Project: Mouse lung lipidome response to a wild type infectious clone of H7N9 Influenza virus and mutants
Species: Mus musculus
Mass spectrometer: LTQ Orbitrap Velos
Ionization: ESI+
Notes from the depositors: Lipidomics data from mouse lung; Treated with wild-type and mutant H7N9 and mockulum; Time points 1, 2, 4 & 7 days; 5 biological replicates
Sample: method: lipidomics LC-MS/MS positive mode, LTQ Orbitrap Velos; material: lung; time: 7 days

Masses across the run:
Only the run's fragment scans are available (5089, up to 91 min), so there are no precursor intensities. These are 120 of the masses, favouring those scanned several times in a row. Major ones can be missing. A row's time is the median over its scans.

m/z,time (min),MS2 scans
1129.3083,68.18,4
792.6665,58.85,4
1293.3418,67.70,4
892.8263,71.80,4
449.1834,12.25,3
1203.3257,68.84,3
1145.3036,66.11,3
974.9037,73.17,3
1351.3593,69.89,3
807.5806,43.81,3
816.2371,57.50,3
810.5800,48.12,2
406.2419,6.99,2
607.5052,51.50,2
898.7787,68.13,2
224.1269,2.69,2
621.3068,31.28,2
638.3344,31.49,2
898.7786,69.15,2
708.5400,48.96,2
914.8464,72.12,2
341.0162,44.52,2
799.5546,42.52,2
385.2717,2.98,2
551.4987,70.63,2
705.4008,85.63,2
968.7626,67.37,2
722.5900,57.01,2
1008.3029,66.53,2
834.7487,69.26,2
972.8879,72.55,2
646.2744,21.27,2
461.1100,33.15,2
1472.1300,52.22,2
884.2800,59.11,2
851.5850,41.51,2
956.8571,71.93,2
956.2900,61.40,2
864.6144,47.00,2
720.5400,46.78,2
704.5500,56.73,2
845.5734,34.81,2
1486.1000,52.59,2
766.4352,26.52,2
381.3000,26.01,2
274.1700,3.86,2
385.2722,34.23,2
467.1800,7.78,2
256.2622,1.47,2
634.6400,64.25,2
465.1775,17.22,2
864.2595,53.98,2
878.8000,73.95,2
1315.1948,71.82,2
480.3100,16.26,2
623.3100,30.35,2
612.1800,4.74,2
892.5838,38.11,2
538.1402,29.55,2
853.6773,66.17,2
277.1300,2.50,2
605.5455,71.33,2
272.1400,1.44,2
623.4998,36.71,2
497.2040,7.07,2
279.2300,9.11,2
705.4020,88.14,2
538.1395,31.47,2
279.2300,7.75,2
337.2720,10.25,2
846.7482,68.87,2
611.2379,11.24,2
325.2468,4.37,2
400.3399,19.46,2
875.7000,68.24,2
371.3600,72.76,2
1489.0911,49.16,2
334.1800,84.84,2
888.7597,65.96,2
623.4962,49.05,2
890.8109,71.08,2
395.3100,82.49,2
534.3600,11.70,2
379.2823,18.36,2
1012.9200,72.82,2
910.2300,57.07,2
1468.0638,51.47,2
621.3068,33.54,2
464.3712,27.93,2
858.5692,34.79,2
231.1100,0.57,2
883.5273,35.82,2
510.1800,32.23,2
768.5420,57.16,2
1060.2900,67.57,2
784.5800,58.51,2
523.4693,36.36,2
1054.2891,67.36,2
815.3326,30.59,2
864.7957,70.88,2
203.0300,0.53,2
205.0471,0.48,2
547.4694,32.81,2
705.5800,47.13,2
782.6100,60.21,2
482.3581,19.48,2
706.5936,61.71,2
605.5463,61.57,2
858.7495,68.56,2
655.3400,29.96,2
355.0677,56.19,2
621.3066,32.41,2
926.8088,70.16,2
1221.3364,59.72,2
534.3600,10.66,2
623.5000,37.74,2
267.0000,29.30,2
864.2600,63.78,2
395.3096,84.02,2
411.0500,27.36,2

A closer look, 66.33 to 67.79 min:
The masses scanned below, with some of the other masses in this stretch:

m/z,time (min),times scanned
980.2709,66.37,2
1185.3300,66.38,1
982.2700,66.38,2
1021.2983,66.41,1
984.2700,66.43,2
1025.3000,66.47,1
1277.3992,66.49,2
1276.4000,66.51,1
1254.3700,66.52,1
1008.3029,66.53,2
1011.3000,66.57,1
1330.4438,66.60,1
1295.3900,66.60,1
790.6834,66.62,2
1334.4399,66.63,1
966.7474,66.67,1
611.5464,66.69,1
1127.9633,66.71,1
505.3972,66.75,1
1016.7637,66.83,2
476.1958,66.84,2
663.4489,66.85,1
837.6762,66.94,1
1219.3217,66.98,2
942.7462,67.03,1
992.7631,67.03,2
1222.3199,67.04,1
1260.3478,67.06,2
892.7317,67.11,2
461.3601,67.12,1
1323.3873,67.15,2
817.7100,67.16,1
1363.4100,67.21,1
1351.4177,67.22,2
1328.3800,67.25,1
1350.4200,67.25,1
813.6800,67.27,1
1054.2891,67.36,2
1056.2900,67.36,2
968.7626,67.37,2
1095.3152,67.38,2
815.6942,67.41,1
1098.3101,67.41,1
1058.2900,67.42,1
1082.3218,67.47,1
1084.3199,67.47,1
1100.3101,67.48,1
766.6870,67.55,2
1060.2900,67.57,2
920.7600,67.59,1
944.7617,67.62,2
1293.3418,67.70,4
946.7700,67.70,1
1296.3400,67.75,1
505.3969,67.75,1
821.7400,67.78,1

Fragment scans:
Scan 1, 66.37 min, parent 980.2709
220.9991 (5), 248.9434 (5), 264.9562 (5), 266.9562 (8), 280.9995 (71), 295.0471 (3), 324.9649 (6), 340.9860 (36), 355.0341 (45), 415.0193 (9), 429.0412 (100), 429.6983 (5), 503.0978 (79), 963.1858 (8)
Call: Likely siloxane background ion. This scan alone may not settle the call.

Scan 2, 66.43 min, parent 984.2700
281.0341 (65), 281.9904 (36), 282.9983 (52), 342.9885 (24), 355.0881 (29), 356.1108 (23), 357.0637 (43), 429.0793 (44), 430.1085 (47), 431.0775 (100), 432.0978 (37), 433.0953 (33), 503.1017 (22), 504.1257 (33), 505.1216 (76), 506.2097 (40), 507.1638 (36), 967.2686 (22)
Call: Likely siloxane background ion. This scan alone may not settle the call.

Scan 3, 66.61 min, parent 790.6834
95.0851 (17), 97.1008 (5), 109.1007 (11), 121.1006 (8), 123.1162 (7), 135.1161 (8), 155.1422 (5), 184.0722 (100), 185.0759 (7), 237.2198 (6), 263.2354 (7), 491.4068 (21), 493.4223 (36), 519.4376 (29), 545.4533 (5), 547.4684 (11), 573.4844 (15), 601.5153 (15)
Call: triacylglycerol; TG 46:3; C49H88O6; [M+NH4]+.
Peak assignments:
  95.0851 = C7H11+
  97.1008 = C7H13+
  109.1007 = C8H13+
  121.1006 = C9H13+
  123.1162 = C9H15+
  135.1161 = C10H15+
  155.1422 = C10H19O+
  237.2198 = C16H29O+
  263.2354 = C18H31O+
  491.4068 = C31H55O4+
  493.4223 = C31H57O4+
  519.4376 = C33H59O4+
  545.4533 = C35H61O4+
  547.4684 = C35H63O4+
  573.4844 = C37H65O4+
  601.5153 = C39H69O4+

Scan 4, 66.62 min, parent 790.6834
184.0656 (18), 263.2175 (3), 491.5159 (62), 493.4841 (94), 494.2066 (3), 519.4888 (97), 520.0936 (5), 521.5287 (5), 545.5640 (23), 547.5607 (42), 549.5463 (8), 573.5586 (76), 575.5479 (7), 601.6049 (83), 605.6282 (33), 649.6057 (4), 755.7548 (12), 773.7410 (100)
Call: Ion formula C49H92NO6+; adduct and structure open. This scan alone may not settle the call.

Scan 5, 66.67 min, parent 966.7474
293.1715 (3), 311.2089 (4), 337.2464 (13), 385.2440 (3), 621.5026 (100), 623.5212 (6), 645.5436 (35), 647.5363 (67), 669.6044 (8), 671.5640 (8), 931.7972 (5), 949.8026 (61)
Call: Tentative composition C63H100NO6+.
Peak assignments:
  621.5026 = C45H65O+
  623.5212 = C38H71O6+
  645.5436 = C41H73O5+
  647.5363 = C44H71O3+

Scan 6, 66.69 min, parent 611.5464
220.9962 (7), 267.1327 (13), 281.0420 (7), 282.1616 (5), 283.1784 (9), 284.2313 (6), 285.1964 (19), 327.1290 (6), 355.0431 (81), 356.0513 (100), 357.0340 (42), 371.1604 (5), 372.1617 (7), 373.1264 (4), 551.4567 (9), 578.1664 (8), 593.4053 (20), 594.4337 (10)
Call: Likely siloxane background ion. This scan alone may not settle the call.

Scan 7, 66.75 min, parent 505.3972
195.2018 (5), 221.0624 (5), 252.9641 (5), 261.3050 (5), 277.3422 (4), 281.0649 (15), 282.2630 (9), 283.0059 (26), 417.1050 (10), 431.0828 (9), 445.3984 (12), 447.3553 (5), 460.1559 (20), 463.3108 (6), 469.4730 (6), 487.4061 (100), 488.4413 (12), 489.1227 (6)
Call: Likely siloxane background ion. This scan alone may not settle the call.

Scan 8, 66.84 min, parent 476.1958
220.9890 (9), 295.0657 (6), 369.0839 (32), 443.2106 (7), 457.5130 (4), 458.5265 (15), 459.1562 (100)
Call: Likely siloxane background ion. This scan alone may not settle the call.

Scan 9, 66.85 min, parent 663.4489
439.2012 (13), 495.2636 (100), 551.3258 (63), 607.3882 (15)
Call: [M+H]+ of C42H63O4P, probably Tris(2,4-di-tert-butylphenyl)phosphate, CC(C)(C)c1ccc(OP(=O)(Oc2ccc(C(C)(C)C)cc2C(C)(C)C)Oc2ccc(C(C)(C)C)cc2C(C)(C)C)c(C(C)(C)C)c1. Likely class: Organic phosphoric acids and derivatives.
Ranked candidates for C42H63O4P [M+H]+:
  80% Tris(2,4-di-tert-butylphenyl)phosphate, CC(C)(C)c1ccc(OP(=O)(Oc2ccc(C(C)(C)C)cc2C(C)(C)C)Oc2ccc(C(C)(C)C)cc2C(C)(C)C)c(C(C)(C)C)c1
  4% tris(3,5-ditert-butylphenyl) phosphate, CC(C)(C)c1cc(OP(=O)(Oc2cc(C(C)(C)C)cc(C(C)(C)C)c2)Oc2cc(C(C)(C)C)cc(C(C)(C)C)c2)cc(C(C)(C)C)c1
  16% none of these
Peak assignments:
  439.2012 = C26H32O4P+
  495.2636 = C30H40O4P+
  551.3258 = C34H48O4P+
  607.3882 = C38H56O4P+

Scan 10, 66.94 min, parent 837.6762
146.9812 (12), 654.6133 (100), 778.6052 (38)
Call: Likely the lipid SM 42:1;O2 (C47H95N2O6P, [M+Na]+).
Peak assignments:
  146.9812 = C2H5NaO4P+
  778.6052 = C44H86NNaO6P+

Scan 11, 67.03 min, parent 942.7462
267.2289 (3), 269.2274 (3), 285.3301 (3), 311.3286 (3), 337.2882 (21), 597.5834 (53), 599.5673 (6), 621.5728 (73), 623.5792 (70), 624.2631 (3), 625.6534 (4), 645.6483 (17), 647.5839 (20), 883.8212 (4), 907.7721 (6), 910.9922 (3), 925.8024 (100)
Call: Tentative composition C61H100NO6+. This scan alone may not settle the call.
Peak assignments:
  337.2882 = C25H37+
  597.5834 = C41H75NO+•
  645.6483 = C44H85O2+
  647.5839 = C41H77NO4+•

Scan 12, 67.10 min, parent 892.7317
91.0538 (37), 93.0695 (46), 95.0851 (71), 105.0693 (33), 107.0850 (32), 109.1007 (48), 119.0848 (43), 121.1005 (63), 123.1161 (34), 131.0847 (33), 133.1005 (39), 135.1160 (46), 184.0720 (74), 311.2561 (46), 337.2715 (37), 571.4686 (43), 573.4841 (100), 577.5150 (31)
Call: Lipid: TG 54:8 (C57H94O6, [M+NH4]+). Sum composition; the individual chains are not resolved.
Peak assignments:
  91.0538 = C7H7+
  93.0695 = C7H9+
  95.0851 = C7H11+
  105.0693 = C8H9+
  107.0850 = C8H11+
  109.1007 = C8H13+
  119.0848 = C9H11+
  121.1005 = C9H13+
  123.1161 = C9H15+
  131.0847 = C10H11+
  133.1005 = C10H13+
  135.1160 = C10H15+
  311.2561 = C19H35O3+
  337.2715 = C21H37O3+
  571.4686 = C37H63O4+
  573.4841 = C37H65O4+
  577.5150 = C37H69O4+

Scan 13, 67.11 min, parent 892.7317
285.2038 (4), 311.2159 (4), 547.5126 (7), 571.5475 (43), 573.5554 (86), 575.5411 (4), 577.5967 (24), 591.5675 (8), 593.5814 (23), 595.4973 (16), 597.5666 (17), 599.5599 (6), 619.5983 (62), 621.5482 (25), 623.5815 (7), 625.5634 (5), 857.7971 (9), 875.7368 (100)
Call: Tentative composition C57H98NO6+.
Peak assignments:
  285.2038 = C16H29O4+
  573.5554 = C39H73O2+
  591.5675 = C39H75O3+
  593.5814 = C39H77O3+
  599.5599 = C37H75O5+
  619.5983 = C41H79O3+
  621.5482 = C42H71NO2+•

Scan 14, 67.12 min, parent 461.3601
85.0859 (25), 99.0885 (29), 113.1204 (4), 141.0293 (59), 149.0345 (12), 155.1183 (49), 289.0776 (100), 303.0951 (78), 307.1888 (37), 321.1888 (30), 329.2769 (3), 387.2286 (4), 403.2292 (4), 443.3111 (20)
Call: Tentative composition C29H49O4+. This scan alone may not settle the call. Some main peaks are unassigned, so the spectrum may be mixed.

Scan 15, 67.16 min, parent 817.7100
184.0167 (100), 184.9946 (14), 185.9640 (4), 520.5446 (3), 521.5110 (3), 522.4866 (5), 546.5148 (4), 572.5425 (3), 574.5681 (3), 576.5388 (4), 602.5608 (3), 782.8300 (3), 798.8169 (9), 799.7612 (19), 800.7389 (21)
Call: Tentative composition C47H98N2O6P+. This scan alone may not settle the call.

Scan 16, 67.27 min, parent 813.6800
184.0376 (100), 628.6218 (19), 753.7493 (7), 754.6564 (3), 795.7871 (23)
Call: Tentatively the lipid SM 42:2;O2 (C47H93N2O6P, [M+H]+). This scan alone may not settle the call.
Peak assignments:
  184.0376 = C11H6NO2+

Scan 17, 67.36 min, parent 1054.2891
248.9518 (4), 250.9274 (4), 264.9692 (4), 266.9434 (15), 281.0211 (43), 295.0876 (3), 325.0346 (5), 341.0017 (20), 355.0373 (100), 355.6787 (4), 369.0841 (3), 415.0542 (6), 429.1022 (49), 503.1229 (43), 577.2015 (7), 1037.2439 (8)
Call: Likely siloxane background ion. This scan alone may not settle the call.

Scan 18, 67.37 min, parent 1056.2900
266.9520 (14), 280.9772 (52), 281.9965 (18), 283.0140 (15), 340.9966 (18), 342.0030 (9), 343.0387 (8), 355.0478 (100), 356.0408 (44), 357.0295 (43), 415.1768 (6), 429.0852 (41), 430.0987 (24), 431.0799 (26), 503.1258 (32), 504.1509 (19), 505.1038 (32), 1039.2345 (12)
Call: Likely siloxane background ion. This scan alone may not settle the call.

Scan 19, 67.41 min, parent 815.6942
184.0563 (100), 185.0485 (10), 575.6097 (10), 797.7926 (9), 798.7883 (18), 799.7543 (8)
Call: Ion formula C47H96N2O6P+; adduct and structure open. This scan alone may not settle the call. Some main peaks are unassigned, so the spectrum may be mixed.

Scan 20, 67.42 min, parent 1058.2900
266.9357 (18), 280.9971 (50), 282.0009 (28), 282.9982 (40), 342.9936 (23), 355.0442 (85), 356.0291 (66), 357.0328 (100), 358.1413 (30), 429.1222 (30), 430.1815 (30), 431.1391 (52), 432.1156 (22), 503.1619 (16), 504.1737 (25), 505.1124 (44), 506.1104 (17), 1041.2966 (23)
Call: Likely siloxane background ion. This scan alone may not settle the call.

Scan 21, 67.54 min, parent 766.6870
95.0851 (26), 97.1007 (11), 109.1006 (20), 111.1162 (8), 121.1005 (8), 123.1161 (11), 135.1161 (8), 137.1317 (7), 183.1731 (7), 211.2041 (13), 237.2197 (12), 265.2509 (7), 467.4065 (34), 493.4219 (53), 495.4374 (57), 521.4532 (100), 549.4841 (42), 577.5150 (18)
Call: Lipid: TG 44:1 (C47H88O6, [M+NH4]+).
Peak assignments:
  95.0851 = C7H11+
  97.1007 = C7H13+
  109.1006 = C8H13+
  111.1162 = C8H15+
  121.1005 = C9H13+
  123.1161 = C9H15+
  135.1161 = C10H15+
  137.1317 = C10H17+
  183.1731 = C12H23O+
  211.2041 = C14H27O+
  237.2197 = C16H29O+
  265.2509 = C18H33O+
  467.4065 = C29H55O4+
  493.4219 = C31H57O4+
  495.4374 = C31H59O4+
  521.4532 = C33H61O4+
  549.4841 = C35H65O4+
  577.5150 = C37H69O4+

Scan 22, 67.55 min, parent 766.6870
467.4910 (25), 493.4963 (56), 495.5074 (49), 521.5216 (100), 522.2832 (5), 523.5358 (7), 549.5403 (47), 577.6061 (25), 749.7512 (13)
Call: Ion formula C47H92NO6+; adduct and structure open. This scan alone may not settle the call.

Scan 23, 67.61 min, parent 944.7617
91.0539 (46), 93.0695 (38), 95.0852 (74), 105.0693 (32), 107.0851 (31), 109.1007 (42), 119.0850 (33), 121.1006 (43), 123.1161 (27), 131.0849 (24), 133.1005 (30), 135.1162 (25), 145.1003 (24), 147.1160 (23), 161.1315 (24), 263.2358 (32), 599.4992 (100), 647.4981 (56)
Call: Lipid: TG 58:10 (C61H98O6, [M+NH4]+).
Peak assignments:
  91.0539 = C7H7+
  93.0695 = C7H9+
  95.0852 = C7H11+
  105.0693 = C8H9+
  107.0851 = C8H11+
  109.1007 = C8H13+
  119.0850 = C9H11+
  121.1006 = C9H13+
  123.1161 = C9H15+
  131.0849 = C10H11+
  133.1005 = C10H13+
  135.1162 = C10H15+
  145.1003 = C11H13+
  147.1160 = C11H15+
  161.1315 = C12H17+
  263.2358 = C18H31O+
  599.4992 = C39H67O4+
  647.4981 = C43H67O4+

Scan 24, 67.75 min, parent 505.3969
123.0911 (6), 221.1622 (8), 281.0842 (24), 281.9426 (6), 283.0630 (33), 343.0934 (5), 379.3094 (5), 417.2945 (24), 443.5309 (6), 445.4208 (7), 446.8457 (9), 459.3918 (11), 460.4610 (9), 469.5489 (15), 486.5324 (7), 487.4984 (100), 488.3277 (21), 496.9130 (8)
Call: Neutral losses: CH2O2 to 459.3918. Fragments with one fitting formula: 123.0911 C7H11N2+. Formula: undetermined. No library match.

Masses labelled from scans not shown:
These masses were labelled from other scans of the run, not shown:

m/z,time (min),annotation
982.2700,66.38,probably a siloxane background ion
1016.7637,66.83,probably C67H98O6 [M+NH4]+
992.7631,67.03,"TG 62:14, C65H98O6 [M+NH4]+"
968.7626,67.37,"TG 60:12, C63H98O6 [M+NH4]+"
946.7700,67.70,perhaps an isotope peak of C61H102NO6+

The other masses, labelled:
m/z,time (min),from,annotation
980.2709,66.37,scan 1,probably a siloxane background ion
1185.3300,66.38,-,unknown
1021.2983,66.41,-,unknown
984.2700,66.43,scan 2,probably a siloxane background ion
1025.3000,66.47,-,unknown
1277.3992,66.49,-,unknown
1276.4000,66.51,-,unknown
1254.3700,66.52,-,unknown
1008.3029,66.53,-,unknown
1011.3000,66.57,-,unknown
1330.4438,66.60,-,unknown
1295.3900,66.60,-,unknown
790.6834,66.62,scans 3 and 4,"TG 46:3, C49H88O6 [M+NH4]+"
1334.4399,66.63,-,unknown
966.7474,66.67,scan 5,tentatively C63H100NO6+
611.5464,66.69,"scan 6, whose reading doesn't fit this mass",unknown
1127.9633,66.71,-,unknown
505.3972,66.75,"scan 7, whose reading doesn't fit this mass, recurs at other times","unknown (perhaps background, or a peak's tail)"
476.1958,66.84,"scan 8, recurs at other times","probably a siloxane background ion (perhaps background, or a peak's tail)"
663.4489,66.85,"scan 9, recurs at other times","likely Tris(2,4-di-tert-butylphenyl)phosphate, C42H63O4P [M+H]+, usually a lab contaminant (perhaps background, or a peak's tail)"
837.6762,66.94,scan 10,"likely SM 42:1;O2, C47H95N2O6P [M+Na]+"
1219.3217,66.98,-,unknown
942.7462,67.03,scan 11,tentatively C61H100NO6+
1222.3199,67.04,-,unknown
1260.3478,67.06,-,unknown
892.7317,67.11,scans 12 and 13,"TG 54:8, C57H94O6 [M+NH4]+"
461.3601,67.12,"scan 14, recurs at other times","tentatively C29H49O4+ (the spectrum may be mixed) (perhaps background, or a peak's tail)"
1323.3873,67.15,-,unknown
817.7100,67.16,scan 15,tentatively C47H98N2O6P+
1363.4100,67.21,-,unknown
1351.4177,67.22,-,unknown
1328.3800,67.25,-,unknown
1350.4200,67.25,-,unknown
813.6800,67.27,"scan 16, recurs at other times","tentatively SM 42:2;O2, C47H93N2O6P [M+H]+ (perhaps background, or a peak's tail)"
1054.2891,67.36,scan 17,probably a siloxane background ion
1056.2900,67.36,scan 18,probably a siloxane background ion
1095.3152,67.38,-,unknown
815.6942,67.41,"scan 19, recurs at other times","probably C47H96N2O6P+ (the spectrum may be mixed) (perhaps background, or a peak's tail)"
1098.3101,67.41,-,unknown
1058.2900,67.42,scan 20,probably a siloxane background ion
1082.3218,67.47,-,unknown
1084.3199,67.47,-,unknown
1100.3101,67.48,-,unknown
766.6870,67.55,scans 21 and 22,"TG 44:1, C47H88O6 [M+NH4]+"
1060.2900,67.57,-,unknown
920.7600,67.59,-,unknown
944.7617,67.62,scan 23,"TG 58:10, C61H98O6 [M+NH4]+"
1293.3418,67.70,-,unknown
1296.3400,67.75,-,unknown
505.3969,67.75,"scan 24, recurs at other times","unknown (perhaps background, or a peak's tail)"
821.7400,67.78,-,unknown